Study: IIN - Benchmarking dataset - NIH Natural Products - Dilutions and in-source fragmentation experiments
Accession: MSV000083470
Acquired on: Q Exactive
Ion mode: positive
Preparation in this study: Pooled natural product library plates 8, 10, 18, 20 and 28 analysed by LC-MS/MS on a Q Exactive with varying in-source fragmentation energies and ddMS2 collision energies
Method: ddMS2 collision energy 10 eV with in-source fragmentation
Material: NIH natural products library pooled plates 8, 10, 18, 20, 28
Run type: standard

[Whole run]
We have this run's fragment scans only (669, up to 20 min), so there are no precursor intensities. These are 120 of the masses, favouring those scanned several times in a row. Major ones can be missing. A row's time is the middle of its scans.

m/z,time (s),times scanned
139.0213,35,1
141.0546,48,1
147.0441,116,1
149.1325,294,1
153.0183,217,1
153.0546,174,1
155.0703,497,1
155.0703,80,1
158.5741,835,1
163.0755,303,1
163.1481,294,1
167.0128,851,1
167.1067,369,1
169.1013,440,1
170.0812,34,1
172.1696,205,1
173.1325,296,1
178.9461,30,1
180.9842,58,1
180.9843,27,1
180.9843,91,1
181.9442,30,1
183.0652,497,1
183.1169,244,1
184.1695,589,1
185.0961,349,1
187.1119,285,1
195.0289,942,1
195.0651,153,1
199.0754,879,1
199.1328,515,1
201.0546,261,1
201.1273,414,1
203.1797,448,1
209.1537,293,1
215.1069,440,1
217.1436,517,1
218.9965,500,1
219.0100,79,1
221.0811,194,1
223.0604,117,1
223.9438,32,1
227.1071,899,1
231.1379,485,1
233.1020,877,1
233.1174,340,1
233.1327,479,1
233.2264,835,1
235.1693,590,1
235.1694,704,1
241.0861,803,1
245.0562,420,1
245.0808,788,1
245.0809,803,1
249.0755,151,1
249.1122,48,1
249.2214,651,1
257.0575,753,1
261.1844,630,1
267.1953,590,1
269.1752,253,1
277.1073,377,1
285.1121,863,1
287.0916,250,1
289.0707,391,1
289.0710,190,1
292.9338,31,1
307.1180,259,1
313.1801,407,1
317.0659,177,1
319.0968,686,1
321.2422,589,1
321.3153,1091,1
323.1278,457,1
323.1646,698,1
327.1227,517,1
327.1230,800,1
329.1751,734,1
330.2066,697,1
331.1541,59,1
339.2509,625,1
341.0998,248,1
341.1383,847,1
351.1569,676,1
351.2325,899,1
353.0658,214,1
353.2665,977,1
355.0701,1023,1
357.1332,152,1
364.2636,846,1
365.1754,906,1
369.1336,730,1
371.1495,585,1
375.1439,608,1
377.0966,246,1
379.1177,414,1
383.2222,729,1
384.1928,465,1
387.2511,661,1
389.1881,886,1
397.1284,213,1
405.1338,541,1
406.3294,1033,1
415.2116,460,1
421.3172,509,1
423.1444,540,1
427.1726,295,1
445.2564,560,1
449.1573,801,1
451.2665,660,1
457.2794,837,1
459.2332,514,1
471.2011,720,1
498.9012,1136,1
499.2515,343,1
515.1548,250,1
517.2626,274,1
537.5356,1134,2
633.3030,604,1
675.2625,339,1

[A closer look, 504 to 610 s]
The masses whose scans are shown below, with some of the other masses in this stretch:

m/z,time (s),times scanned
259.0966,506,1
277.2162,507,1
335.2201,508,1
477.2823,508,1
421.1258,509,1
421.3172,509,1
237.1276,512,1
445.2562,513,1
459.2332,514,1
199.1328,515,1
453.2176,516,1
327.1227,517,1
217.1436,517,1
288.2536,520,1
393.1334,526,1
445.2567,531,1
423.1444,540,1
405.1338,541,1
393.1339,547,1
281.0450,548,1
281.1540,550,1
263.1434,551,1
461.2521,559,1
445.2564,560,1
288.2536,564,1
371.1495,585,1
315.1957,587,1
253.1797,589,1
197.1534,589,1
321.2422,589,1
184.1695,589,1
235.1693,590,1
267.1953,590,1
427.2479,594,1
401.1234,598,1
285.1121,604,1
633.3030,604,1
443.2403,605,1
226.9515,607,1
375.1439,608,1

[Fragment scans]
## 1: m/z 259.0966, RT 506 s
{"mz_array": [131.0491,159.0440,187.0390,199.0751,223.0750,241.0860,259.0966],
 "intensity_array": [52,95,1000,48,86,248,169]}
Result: Composition C15H15O4+; not identified further.
Peaks:
259.0966: C15H15O4+ (precursor)
241.0860: C15H13O3+
223.0750: C15H11O2+
199.0751: C13H11O2+
187.0390: C11H7O3+
159.0440: C10H7O2+
131.0491: C9H7O+

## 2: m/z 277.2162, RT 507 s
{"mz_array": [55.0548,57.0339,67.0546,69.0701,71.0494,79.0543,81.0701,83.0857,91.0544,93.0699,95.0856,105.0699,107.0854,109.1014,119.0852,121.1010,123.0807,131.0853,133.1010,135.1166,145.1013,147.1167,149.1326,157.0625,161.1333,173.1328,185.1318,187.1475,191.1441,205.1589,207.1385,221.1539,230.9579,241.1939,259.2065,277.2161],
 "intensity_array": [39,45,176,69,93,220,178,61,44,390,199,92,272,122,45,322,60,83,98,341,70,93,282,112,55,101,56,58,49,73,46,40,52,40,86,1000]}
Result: Composition C18H29O2+; not identified further. Class: Fatty Acyls.
Peaks:
277.2161: C18H29O2+ (precursor)
259.2065: C18H27O+
221.1539: C14H21O2+
207.1385: C13H19O2+
205.1589: C14H21O+
187.1475: C14H19+
173.1328: C13H17+
161.1333: C12H17+
149.1326: C11H17+
147.1167: C11H15+
145.1013: C11H13+
135.1166: C10H15+
133.1010: C10H13+
131.0853: C10H11+
123.0807: C8H11O+
121.1010: C9H13+
119.0852: C9H11+
109.1014: C8H13+
107.0854: C8H11+
105.0699: C8H9+
95.0856: C7H11+
93.0699: C7H9+
91.0544: C7H7+
83.0857: C6H11+
81.0701: C6H9+
79.0543: C6H7+
71.0494: C4H7O+
69.0701: C5H9+
67.0546: C5H7+
57.0339: C3H5O+
55.0548: C4H7+

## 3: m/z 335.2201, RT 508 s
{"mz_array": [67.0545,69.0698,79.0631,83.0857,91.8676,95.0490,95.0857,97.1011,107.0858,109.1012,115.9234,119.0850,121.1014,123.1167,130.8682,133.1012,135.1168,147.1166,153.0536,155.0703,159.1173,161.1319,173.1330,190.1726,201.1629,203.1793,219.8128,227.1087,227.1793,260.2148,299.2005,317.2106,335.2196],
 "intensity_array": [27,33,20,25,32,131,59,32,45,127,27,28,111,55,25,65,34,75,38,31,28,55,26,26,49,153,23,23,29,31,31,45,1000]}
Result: Mass differences fit H2O to 317.2106. Low-mass fragments fit 155.0703 C8H11O3+, 147.1166 C11H15+, 135.1168 C10H15+, 133.1012 C10H13+, 123.1167 C9H15+, 121.1014 C9H13+, 119.0850 C9H11+, 109.1012 C8H13+, 107.0858 C8H11+, 97.1011 C7H13+, 95.0857 C7H11+, 95.0490 C6H7O+, 83.0857 C6H11+, 69.0698 C5H9+, 67.0545 C5H7+.

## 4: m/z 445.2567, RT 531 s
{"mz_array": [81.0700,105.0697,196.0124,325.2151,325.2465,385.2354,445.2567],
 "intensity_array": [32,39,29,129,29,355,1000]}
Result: Likely formula C24H38O6 ([M+Na]+, ion C24H38NaO6+). Class: Prenol lipids.
Peaks:
445.2567: C24H38NaO6+ (precursor)
385.2354: C22H34NaO4+
325.2151: C22H29O2+
105.0697: C8H9+
81.0700: C6H9+

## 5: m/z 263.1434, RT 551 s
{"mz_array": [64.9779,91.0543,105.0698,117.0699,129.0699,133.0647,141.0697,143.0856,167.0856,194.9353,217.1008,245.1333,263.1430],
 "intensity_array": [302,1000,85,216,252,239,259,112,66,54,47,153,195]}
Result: Likely formula C19H18O ([M+H]+, ion C19H19O+). Class: Diarylheptanoids.
Peaks:
263.1430: C19H19O+ (precursor)
245.1333: C19H17+
217.1008: C17H13+
167.0856: C13H11+
143.0856: C11H11+
141.0697: C11H9+
133.0647: C9H9O+
129.0699: C10H9+
117.0699: C9H9+
105.0698: C8H9+
91.0543: C7H7+
Structure candidates for C19H18O [M+H]+, most likely first:
0.15 O=C(C=CCCc1ccccc1)C=Cc1ccccc1 (in silico)
0.85 not listed

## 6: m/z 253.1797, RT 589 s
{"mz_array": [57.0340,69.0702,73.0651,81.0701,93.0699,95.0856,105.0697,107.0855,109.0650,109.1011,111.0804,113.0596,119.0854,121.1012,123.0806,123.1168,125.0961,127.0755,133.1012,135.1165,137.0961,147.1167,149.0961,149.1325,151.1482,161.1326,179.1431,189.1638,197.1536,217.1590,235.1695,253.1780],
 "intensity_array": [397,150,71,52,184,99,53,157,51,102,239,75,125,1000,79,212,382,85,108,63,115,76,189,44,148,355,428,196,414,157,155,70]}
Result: Composition C15H25O3+; not identified further.
Peaks:
253.1780: C15H25O3+ (precursor)
235.1695: C15H23O2+
217.1590: C15H21O+
197.1536: C12H21O2+
189.1638: C14H21+
179.1431: C12H19O+
161.1326: C12H17+
151.1482: C11H19+
149.1325: C11H17+
149.0961: C10H13O+
147.1167: C11H15+
137.0961: C9H13O+
135.1165: C10H15+
133.1012: C10H13+
127.0755: C7H11O2+
125.0961: C8H13O+
123.1168: C9H15+
123.0806: C8H11O+
121.1012: C9H13+
119.0854: C9H11+
113.0596: C6H9O2+
111.0804: C7H11O+
109.1011: C8H13+
109.0650: C7H9O+
107.0855: C8H11+
105.0697: C8H9+
95.0856: C7H11+
93.0699: C7H9+
81.0701: C6H9+
73.0651: C4H9O+
69.0702: C5H9+
57.0340: C3H5O+

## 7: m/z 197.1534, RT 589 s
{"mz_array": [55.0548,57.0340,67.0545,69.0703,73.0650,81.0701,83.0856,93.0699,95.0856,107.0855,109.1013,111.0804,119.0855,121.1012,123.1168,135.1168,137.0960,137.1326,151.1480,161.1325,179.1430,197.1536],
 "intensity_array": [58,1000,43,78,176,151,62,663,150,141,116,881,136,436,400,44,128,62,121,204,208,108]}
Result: Composition C12H21O2+; not identified further.
Peaks:
197.1536: C12H21O2+ (precursor)
179.1430: C12H19O+
161.1325: C12H17+
151.1480: C11H19+
137.1326: C10H17+
137.0960: C9H13O+
135.1168: C10H15+
123.1168: C9H15+
121.1012: C9H13+
119.0855: C9H11+
111.0804: C7H11O+
109.1013: C8H13+
107.0855: C8H11+
95.0856: C7H11+
93.0699: C7H9+
83.0856: C6H11+
81.0701: C6H9+
73.0650: C4H9O+
69.0703: C5H9+
67.0545: C5H7+
57.0340: C3H5O+
55.0548: C4H7+

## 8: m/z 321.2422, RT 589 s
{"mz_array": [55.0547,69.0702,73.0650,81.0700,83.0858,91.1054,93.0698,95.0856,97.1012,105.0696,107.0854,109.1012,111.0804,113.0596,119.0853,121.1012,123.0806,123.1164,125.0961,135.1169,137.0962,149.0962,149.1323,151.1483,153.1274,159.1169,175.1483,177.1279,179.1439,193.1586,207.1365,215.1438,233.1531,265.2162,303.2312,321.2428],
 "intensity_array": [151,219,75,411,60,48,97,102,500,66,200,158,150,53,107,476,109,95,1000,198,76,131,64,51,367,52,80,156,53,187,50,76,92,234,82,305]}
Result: Composition C20H33O3+; not identified further.
Peaks:
321.2428: C20H33O3+ (precursor)
303.2312: C20H31O2+
265.2162: C17H29O2+
233.1531: C15H21O2+
193.1586: C13H21O+
179.1439: C12H19O+
177.1279: C12H17O+
175.1483: C13H19+
159.1169: C12H15+
153.1274: C10H17O+
151.1483: C11H19+
149.1323: C11H17+
149.0962: C10H13O+
137.0962: C9H13O+
135.1169: C10H15+
125.0961: C8H13O+
123.1164: C9H15+
123.0806: C8H11O+
121.1012: C9H13+
119.0853: C9H11+
113.0596: C6H9O2+
111.0804: C7H11O+
109.1012: C8H13+
107.0854: C8H11+
105.0696: C8H9+
97.1012: C7H13+
95.0856: C7H11+
93.0698: C7H9+
83.0858: C6H11+
81.0700: C6H9+
73.0650: C4H9O+
69.0702: C5H9+
55.0547: C4H7+

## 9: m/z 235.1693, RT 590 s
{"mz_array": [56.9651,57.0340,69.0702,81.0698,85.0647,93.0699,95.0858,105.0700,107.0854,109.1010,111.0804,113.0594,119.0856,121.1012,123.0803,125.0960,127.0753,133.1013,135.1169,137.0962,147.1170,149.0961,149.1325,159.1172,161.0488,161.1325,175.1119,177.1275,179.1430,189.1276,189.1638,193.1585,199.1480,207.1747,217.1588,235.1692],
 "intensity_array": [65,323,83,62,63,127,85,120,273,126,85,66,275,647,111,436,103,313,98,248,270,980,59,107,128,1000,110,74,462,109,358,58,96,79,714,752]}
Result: Composition C15H23O2+; not identified further.
Peaks:
235.1692: C15H23O2+ (precursor)
217.1588: C15H21O+
207.1747: C14H23O+
199.1480: C15H19+
193.1585: C13H21O+
189.1638: C14H21+
189.1276: C13H17O+
179.1430: C12H19O+
177.1275: C12H17O+
175.1119: C12H15O+
161.1325: C12H17+
159.1172: C12H15+
149.1325: C11H17+
149.0961: C10H13O+
147.1170: C11H15+
137.0962: C9H13O+
135.1169: C10H15+
133.1013: C10H13+
127.0753: C7H11O2+
125.0960: C8H13O+
123.0803: C8H11O+
121.1012: C9H13+
119.0856: C9H11+
113.0594: C6H9O2+
111.0804: C7H11O+
109.1010: C8H13+
107.0854: C8H11+
105.0700: C8H9+
95.0858: C7H11+
93.0699: C7H9+
85.0647: C5H9O+
81.0698: C6H9+
69.0702: C5H9+
57.0340: C3H5O+

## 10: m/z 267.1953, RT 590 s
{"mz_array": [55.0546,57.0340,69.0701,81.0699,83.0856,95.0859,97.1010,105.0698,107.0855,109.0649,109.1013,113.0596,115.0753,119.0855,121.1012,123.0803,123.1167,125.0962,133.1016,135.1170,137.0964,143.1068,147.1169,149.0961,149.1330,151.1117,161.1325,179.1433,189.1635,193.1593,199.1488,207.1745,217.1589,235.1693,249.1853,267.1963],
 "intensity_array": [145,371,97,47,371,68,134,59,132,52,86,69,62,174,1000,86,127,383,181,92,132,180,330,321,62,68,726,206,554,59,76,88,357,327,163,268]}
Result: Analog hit: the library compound | CCCCCCC1OC23OC1CCC2CCC(O)C3O | [M+H]+ | delta -18.0106 | -H2O. (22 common, 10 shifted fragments) Ion formula C16H27O3+. Most simply water lost: an anhydro form, or an in-source dehydration ion of the same compound, position undetermined. The formula is firmer than the structure.
Peaks:
267.1963: C16H27O3+ (precursor)
249.1853: C16H25O2+
235.1693: C15H23O2+
217.1589: C15H21O+
207.1745: C14H23O+
199.1488: C15H19+
193.1593: C13H21O+
189.1635: C14H21+
179.1433: C12H19O+
161.1325: C12H17+
149.1330: C11H17+
149.0961: C10H13O+
147.1169: C11H15+
143.1068: C8H15O2+
137.0964: C9H13O+
135.1170: C10H15+
133.1016: C10H13+
125.0962: C8H13O+
123.1167: C9H15+
123.0803: C8H11O+
121.1012: C9H13+
119.0855: C9H11+
115.0753: C6H11O2+
113.0596: C6H9O2+
109.1013: C8H13+
109.0649: C7H9O+
107.0855: C8H11+
105.0698: C8H9+
83.0856: C6H11+
69.0701: C5H9+
57.0340: C3H5O+
55.0546: C4H7+

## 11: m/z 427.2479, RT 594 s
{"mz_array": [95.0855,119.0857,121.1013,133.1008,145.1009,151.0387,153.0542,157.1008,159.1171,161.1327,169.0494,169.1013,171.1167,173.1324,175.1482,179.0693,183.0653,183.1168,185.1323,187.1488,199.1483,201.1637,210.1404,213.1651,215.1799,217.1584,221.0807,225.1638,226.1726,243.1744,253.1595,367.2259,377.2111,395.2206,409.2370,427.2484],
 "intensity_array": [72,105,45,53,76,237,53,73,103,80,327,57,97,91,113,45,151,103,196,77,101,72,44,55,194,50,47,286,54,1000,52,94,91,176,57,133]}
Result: Composition C26H35O5+; not identified further.
Peaks:
427.2484: C26H35O5+ (precursor)
409.2370: C26H33O4+
395.2206: C25H31O4+
377.2111: C25H29O3+
367.2259: C24H31O3+
253.1595: C18H21O+
243.1744: C17H23O+
225.1638: C17H21+
221.0807: C12H13O4+
217.1584: C15H21O+
215.1799: C16H23+
201.1637: C15H21+
199.1483: C15H19+
187.1488: C14H19+
185.1323: C14H17+
183.1168: C14H15+
183.0653: C9H11O4+
179.0693: C10H11O3+
175.1482: C13H19+
173.1324: C13H17+
171.1167: C13H15+
169.1013: C13H13+
169.0494: C8H9O4+
161.1327: C12H17+
159.1171: C12H15+
157.1008: C12H13+
153.0542: C8H9O3+
151.0387: C8H7O3+
145.1009: C11H13+
133.1008: C10H13+
121.1013: C9H13+
119.0857: C9H11+
95.0855: C7H11+

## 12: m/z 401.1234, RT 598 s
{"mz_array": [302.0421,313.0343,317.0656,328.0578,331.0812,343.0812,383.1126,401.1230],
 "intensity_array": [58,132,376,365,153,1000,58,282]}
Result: Likely formula C21H20O8 ([M+H]+, ion C21H21O8+). Class: Benzopyrans.
Peaks:
401.1230: C21H21O8+ (precursor)
383.1126: C21H19O7+
343.0812: C18H15O7+
331.0812: C17H15O7+
328.0578: C17H12O7+•
317.0656: C16H13O7+
313.0343: C16H9O7+
Structure candidates for C21H20O8 [M+H]+, most likely first:
0.27 COc1c2c(c(O)c3c(=O)c4c(OC)c(O)ccc4oc13)C1CCCC(C)(O2)O1
0.04 COc1ccc(O)c2c(=O)c3c(O)c4c(c(OC)c3oc12)OC1(C)CCCC4O1 (in silico)
0.69 not listed

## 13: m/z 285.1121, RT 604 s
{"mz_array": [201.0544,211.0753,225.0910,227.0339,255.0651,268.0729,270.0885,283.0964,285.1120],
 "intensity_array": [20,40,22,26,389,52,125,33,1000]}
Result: Likely formula C17H16O4 ([M+H]+, ion C17H17O4+). Class: Coumarins and derivatives.
Peaks:
285.1120: C17H17O4+ (precursor)
270.0885: C16H14O4+•
255.0651: C15H11O4+
227.0339: C13H7O4+
225.0910: C15H13O2+
211.0753: C14H11O2+
201.0544: C12H9O3+

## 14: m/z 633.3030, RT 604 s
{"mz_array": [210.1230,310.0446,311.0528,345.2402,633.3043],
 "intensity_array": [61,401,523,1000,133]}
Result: Likely formula C35H46O9 ([M+Na]+, ion C35H46NaO9+). Class: Prenol lipids.
Peaks:
633.3043: C35H46NaO9+ (precursor)
345.2402: C20H34NaO3+
311.0528: C15H12NaO6+
310.0446: C15H11NaO6+•
Structure candidates for C35H46O9 [M+Na]+, most likely first:
0.11 Asperphenalenone M, CC(=CCC1(O)C(=O)c2c(O)cc(C)c3c(O)c(C)c(O)c(c23)C1=O)CCC=C(C)CCC(O)C1(C)CCC(C(C)(C)O)O1
0.09 Asperphenalenone E, CC(=CCCC(C)=CCC1(O)C(=O)c2c(O)cc(C)c3c(O)c(C)c(O)c(c23)C1=O)CCC=C(CO)CCC(O)C(C)(C)O
0.80 not listed

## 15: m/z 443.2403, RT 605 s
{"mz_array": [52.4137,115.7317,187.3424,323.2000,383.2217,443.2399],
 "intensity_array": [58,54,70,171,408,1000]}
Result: Composition C24H36NaO6+; not identified further.
Peaks:
443.2399: C24H36NaO6+ (precursor)
383.2217: C24H31O4+
323.2000: C22H27O2+

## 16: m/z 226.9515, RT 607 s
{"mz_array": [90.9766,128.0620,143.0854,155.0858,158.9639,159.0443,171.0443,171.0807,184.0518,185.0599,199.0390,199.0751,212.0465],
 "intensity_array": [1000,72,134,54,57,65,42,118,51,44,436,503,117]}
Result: No confident match or formula.

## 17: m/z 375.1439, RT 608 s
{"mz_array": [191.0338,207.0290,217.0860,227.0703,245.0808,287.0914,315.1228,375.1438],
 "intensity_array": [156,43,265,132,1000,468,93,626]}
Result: Likely formula C20H22O7 ([M+H]+, ion C20H23O7+). Class: Coumarins and derivatives.
Peaks:
375.1438: C20H23O7+ (precursor)
315.1228: C18H19O5+
287.0914: C16H15O5+
245.0808: C14H13O4+
227.0703: C14H11O3+
217.0860: C13H13O3+
207.0290: C10H7O5+
191.0338: C10H7O4+
Structure candidates for C20H22O7 [M+H]+, most likely first:
0.23 CC(=O)OC(C)(C)C1Oc2cc3oc(=O)ccc3cc2C1OC(=O)C(C)C
0.10 CC(=O)OC1c2cc3ccc(=O)oc3cc2OC1C(C)(C)OC(=O)C(C)C (in silico)
0.04 CC(=O)OC(C)(C)C1Oc2ccc3ccc(=O)oc3c2C1OC(=O)C(C)C
0.63 not listed

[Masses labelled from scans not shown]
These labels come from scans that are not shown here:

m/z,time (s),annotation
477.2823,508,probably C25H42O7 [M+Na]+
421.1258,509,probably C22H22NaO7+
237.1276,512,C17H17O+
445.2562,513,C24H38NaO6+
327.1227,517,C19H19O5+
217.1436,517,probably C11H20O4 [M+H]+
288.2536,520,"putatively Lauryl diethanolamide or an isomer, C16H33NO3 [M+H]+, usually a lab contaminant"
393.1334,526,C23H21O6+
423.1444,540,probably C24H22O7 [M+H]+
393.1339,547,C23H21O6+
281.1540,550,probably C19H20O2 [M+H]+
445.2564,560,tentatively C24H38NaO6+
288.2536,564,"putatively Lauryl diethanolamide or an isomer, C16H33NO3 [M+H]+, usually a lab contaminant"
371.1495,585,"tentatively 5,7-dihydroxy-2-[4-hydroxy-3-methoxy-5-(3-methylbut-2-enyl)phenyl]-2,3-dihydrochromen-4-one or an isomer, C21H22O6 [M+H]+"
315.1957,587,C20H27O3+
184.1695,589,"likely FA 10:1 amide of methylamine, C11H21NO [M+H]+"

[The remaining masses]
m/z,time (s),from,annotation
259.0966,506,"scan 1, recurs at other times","C15H15O4+ (perhaps background, or a peak's tail)"
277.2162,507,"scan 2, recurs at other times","C18H29O2+ (perhaps background, or a peak's tail)"
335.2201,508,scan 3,unassigned
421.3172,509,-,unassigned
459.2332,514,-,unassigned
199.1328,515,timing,probably [M+H-H2O]+ of the molecule that gives 217.1436 (C11H20O4)
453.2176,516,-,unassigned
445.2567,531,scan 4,probably C24H38O6 [M+Na]+
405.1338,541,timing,probably [M+H-H2O]+ of the molecule that gives 423.1444 (C24H22O7)
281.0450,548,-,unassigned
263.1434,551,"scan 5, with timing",probably [M+H-H2O]+ of the molecule that gives 281.1540 (C19H20O2)
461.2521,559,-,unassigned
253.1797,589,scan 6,C15H25O3+
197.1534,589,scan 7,C12H21O2+
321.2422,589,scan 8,C20H33O3+
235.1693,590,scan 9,C15H23O2+
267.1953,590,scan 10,C16H27O3+
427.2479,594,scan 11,C26H35O5+
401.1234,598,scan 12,probably C21H20O8 [M+H]+
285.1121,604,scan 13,probably C17H16O4 [M+H]+
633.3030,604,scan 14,probably C35H46O9 [M+Na]+
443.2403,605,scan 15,C24H36NaO6+
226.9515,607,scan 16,unassigned
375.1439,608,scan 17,probably C20H22O7 [M+H]+

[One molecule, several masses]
- At 517 s, 2 masses probably come from one molecule, C11H20O4: 217.1436 [M+H]+ and 199.1328 [M+H-H2O]+.
- At 540 s, 2 masses probably come from one molecule, C24H22O7: 423.1444 [M+H]+ and 405.1338 [M+H-H2O]+.
- At 550 s, 2 masses probably come from one molecule, C19H20O2: 281.1540 [M+H]+ and 263.1434 [M+H-H2O]+.